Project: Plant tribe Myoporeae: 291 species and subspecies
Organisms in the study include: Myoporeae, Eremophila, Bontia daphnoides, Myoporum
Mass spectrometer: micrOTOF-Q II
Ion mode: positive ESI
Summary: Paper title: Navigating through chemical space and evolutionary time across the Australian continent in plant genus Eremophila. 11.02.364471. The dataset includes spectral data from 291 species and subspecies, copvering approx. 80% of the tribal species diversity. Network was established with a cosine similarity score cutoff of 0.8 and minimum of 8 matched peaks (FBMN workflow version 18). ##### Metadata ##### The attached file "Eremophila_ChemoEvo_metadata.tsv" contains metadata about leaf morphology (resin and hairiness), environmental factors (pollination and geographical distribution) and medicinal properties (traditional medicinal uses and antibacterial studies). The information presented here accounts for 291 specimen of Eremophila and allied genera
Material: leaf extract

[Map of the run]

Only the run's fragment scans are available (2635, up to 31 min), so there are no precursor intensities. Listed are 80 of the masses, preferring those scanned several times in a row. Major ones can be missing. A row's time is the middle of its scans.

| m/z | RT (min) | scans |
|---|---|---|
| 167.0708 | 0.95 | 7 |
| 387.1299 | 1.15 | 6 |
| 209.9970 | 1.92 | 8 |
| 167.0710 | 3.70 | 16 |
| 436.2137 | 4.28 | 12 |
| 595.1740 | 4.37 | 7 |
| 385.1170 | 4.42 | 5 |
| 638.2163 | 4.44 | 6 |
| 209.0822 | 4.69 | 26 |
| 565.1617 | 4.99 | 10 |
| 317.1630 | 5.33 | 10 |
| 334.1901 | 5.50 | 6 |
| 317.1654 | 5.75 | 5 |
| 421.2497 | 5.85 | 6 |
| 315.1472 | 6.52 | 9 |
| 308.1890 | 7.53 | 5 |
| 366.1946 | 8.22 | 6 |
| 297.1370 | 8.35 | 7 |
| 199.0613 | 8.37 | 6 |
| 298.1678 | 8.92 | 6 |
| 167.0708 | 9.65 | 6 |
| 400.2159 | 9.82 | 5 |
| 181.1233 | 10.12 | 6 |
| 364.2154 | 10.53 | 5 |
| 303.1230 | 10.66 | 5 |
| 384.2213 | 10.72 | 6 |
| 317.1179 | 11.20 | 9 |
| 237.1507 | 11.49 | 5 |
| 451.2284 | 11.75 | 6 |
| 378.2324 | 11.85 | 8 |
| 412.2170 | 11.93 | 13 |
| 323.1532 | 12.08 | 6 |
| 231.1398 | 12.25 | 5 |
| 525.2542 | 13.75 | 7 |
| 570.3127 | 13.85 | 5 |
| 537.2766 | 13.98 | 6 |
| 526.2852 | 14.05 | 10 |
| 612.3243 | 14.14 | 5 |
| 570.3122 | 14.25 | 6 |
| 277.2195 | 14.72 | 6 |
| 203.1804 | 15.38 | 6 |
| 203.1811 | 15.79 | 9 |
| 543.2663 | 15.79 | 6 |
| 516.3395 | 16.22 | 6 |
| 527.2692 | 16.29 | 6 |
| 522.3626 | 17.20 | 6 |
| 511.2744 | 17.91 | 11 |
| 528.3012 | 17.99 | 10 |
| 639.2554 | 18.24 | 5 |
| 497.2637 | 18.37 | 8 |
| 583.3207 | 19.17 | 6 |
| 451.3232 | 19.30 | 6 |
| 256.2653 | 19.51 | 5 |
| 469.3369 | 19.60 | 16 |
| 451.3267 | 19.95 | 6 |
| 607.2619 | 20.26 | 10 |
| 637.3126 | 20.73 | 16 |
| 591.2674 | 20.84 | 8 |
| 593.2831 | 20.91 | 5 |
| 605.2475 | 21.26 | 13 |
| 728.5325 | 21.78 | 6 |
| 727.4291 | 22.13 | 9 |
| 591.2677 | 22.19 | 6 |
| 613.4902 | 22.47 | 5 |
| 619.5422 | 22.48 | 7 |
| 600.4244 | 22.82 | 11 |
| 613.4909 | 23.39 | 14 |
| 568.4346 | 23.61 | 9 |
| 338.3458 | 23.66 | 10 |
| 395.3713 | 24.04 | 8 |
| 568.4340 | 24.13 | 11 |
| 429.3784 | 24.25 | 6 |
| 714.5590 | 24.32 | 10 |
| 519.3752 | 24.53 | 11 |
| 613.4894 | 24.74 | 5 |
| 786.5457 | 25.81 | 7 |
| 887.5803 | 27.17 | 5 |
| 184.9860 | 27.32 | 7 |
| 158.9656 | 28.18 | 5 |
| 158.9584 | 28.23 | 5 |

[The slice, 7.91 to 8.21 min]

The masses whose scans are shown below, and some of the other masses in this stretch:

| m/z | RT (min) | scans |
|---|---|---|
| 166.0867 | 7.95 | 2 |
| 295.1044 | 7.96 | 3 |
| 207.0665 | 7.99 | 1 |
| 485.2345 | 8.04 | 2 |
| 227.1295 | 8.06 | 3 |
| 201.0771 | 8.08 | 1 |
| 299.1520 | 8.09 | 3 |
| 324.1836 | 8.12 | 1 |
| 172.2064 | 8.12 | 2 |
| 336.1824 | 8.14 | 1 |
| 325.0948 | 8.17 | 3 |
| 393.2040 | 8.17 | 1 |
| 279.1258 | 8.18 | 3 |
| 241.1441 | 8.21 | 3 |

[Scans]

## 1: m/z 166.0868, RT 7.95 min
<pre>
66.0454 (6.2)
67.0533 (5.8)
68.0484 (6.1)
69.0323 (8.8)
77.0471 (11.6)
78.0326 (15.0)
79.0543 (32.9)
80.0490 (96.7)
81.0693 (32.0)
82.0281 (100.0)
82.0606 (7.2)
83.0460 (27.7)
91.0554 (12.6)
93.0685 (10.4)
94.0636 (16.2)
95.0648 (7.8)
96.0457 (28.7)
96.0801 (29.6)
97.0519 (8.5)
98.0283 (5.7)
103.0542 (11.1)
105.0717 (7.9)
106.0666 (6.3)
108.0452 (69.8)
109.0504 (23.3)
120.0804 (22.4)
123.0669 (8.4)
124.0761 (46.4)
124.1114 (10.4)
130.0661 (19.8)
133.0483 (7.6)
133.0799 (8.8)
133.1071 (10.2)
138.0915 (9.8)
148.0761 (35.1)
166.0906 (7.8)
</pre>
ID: Assigned product ions: 124.0761 C7H10NO+, 108.0452 C6H6NO+, 82.0281 C4H4NO+, 80.0490 C5H6N+. Composition C9H12NO2+; not identified further. Estimated probability 0.99.

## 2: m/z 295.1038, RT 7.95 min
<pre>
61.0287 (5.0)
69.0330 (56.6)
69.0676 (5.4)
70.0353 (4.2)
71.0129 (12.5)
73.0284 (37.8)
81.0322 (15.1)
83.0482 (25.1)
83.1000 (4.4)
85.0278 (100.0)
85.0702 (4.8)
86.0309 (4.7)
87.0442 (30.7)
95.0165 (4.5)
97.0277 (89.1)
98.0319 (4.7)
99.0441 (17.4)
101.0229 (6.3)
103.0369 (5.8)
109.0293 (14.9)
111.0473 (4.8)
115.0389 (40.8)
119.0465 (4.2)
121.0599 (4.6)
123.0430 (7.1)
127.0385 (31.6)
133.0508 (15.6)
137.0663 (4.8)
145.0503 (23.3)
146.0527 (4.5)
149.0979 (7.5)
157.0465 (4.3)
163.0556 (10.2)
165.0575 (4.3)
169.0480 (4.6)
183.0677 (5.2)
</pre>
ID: Assigned ions: 97.0277 C5H5O2+, 85.0278 C4H5O2+. Composition C11H19O9+; not identified further. Estimated probability 1.00.
Structure candidates for C11H20O10 [M+H-H2O]+, most likely first:
Vicianose, OC1COC(OCC2OC(O)C(O)C(O)C2O)C(O)C1O: 15%
O=CC(O)C(O)C(O)COC1OC(CO)C(O)C(O)C1O: 3%
none of these: 82%

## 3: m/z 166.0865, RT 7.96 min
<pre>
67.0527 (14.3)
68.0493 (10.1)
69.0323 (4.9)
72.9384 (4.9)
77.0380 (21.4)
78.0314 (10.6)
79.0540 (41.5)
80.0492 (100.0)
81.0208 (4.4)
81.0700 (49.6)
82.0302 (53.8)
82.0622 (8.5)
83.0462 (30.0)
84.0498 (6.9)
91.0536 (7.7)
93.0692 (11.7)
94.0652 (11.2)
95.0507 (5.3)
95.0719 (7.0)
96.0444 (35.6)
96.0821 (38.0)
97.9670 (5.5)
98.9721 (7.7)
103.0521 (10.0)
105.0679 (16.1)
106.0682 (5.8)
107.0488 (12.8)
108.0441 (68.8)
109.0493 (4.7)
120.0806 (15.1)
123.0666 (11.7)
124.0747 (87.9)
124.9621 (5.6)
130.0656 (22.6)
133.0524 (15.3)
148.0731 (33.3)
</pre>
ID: Assigned product ions: 124.0747 C7H10NO+, 108.0441 C6H6NO+, 80.0492 C5H6N+. Ion C9H12NO2+, likely [M+H]+ of C9H11NO2; structure open. Estimated probability 0.82.

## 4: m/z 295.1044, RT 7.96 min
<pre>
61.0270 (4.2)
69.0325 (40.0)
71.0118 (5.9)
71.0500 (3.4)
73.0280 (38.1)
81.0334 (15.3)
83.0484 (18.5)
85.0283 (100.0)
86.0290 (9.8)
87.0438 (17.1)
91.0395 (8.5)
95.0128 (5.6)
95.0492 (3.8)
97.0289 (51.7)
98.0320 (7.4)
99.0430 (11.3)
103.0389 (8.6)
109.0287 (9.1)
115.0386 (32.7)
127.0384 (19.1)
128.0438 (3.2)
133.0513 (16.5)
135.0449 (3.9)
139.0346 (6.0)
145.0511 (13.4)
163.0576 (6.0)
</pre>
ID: Peaks explained: 127.0384 C6H7O3+, 115.0386 C5H7O3+, 97.0289 C5H5O2+, 85.0283 C4H5O2+, 73.0280 C3H5O2+, 69.0325 C4H5O+. Composition C11H19O9+; not identified further. Estimated probability 1.00.
Structure candidates for C11H20O10 [M+H-H2O]+, most likely first:
Vicianose, OC1COC(OCC2OC(O)C(O)C(O)C2O)C(O)C1O: 15%
O=CC(O)C(O)C(O)COC1OC(CO)C(O)C(O)C1O: 3%
none of these: 82%

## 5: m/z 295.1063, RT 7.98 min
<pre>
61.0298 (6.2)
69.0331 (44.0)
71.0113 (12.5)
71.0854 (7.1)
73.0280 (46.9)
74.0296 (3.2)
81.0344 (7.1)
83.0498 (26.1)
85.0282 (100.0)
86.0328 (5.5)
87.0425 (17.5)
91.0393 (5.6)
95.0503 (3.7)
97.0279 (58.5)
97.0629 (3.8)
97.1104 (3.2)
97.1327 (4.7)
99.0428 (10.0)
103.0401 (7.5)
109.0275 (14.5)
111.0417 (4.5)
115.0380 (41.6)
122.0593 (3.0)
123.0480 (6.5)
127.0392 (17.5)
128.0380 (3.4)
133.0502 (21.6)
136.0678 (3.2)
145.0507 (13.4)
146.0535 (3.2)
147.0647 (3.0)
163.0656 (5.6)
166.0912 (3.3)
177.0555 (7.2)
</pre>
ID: Fragment formulas: 115.0380 C5H7O3+, 97.0279 C5H5O2+, 85.0282 C4H5O2+, 83.0498 C5H7O+, 73.0280 C3H5O2+, 69.0331 C4H5O+. Composition C11H19O9+; not identified further. Estimated probability 1.00.
Structure candidates for C11H20O10 [M+H-H2O]+, most likely first:
Vicianose, OC1COC(OCC2OC(O)C(O)C(O)C2O)C(O)C1O: 15%
O=CC(O)C(O)C(O)COC1OC(CO)C(O)C(O)C1O: 3%
none of these: 82%

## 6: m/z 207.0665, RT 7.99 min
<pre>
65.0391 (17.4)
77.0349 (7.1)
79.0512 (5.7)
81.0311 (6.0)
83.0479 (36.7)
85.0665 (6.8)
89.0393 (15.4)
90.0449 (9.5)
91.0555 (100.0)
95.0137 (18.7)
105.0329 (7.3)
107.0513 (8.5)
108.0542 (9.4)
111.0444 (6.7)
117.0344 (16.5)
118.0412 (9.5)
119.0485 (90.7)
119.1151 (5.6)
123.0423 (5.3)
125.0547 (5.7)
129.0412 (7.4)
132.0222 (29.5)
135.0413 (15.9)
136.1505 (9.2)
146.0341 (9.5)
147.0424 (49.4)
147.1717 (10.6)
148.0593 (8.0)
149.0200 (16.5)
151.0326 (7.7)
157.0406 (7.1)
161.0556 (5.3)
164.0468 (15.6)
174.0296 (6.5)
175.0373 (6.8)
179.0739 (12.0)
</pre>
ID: Peaks explained: 147.0424 C9H7O2+, 119.0485 C8H7O+, 91.0555 C7H7+, 83.0479 C5H7O+. Composition C11H11O4+; not identified further. Estimated probability 1.00. Likely class: Cinnamic acids and derivatives.

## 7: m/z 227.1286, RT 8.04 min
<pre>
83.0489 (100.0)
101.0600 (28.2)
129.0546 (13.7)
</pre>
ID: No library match. Candidate ion formulas, none certain: C12H19O4+, score 0.74. The first would be C12H18O4 as [M+H]+.

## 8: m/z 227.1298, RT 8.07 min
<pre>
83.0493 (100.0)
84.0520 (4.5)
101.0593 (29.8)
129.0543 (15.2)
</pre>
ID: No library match. Candidate ion formulas, none certain: C12H19O4+, score 0.58. The first would be C12H18O4 as [M+H]+. Under C12H19O4+: assigned product ions: 101.0593 C5H9O2+, 83.0493 C5H7O+.

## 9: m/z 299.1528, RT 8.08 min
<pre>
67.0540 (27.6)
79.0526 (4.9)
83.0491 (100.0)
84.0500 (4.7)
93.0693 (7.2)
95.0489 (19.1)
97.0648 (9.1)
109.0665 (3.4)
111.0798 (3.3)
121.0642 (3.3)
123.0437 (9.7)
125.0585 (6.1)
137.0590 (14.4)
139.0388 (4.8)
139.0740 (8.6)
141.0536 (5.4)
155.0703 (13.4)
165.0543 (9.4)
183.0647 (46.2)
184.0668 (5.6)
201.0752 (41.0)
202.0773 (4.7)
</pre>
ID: Peaks explained: 201.0752 C9H13O5+, 183.0647 C9H11O4+, 83.0491 C5H7O+, 67.0540 C5H7+. Best ion formula, uncertain: C15H23O6+. Estimated probability 0.53.

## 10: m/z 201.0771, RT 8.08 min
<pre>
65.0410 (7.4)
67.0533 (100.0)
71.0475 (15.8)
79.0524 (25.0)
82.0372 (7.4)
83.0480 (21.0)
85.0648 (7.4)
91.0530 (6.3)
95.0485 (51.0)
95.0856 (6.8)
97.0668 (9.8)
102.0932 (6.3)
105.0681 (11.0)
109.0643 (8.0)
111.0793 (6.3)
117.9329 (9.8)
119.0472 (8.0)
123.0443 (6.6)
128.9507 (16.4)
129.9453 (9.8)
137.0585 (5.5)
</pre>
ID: Fragments: 95.0485 C6H7O+, 83.0480 C5H7O+, 79.0524 C6H7+, 67.0533 C5H7+. Ion C9H13O5+, likely [M+H]+ of C9H12O5; structure open. Estimated probability 0.71.

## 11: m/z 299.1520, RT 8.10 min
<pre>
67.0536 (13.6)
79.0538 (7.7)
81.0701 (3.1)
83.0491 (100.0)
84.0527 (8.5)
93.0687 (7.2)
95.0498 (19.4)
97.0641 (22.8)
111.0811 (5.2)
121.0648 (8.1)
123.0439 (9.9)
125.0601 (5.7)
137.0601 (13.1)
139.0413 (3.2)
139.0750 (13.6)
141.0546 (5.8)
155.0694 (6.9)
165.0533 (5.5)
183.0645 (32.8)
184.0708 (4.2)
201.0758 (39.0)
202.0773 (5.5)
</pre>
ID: Fragments: 201.0758 C9H13O5+, 183.0645 C9H11O4+, 83.0491 C5H7O+. Best ion formula, uncertain: C15H23O6+. Estimated probability 0.53.

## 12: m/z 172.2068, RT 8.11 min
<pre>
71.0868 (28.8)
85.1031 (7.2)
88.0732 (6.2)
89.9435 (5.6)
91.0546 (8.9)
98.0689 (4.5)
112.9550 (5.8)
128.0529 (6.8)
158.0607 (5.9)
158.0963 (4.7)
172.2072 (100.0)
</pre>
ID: Composition C11H26N+; not identified further.

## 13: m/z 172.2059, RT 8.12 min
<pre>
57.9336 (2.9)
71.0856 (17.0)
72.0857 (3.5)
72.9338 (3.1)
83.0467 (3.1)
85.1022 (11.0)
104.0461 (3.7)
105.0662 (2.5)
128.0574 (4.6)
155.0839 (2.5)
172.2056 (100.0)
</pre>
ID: Assigned product ions: 85.1022 C6H13+, 71.0856 C5H11+. Best ion formula, uncertain: C11H26N+. Estimated probability 0.71.

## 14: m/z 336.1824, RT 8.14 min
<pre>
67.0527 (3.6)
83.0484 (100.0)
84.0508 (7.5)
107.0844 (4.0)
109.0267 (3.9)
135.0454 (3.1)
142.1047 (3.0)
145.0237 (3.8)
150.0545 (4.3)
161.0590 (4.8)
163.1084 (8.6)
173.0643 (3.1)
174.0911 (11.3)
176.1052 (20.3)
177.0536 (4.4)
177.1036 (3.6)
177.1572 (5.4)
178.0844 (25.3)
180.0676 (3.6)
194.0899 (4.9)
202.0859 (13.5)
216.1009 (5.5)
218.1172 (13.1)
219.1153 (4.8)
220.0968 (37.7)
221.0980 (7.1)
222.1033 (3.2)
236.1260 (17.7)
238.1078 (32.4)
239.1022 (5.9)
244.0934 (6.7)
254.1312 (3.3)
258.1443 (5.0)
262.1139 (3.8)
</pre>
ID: Fragment formulas: 238.1078 C12H16NO4+, 220.0968 C12H14NO3+, 83.0484 C5H7O+. Ion C18H26NO5+, likely [M+H]+ of C18H25NO5; structure open. Estimated probability 0.75.

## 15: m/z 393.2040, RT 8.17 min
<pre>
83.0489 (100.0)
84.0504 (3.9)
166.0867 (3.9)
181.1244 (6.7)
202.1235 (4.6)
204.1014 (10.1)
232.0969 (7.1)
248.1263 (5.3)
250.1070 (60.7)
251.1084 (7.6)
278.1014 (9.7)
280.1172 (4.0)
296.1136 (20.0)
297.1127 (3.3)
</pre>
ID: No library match. Candidate ion formulas, none certain: C20H29N2O6+, score 0.30.

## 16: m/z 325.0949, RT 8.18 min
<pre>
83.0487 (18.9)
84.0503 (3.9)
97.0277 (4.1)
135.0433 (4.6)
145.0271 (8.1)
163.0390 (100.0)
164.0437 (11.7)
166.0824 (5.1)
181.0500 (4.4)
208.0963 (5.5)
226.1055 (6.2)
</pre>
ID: Peaks explained: 163.0390 C9H7O3+, 145.0271 C9H5O2+, 83.0487 C5H7O+. Ion C15H17O8+, likely [M+H]+ of C15H16O8; structure open. Estimated probability 0.77.

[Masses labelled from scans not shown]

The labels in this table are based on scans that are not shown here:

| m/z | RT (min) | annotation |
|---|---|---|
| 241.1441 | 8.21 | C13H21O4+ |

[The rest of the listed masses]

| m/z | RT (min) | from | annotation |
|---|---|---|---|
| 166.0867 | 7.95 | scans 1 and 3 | probably C9H11NO2 [M+H]+ |
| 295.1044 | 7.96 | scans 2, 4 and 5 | C11H19O9+ |
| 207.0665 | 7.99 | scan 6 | C11H11O4+ |
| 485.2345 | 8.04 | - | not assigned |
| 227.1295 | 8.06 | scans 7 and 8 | not assigned |
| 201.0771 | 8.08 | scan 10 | probably C9H12O5 [M+H]+ |
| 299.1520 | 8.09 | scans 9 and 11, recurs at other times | tentatively C15H23O6+ (perhaps background, or a peak's tail) |
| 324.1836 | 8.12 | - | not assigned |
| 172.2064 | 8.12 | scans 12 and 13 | probably C11H26N+ |
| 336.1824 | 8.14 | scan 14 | probably C18H25NO5 [M+H]+ |
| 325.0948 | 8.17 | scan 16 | probably C15H16O8 [M+H]+ |
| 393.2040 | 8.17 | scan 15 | not assigned |
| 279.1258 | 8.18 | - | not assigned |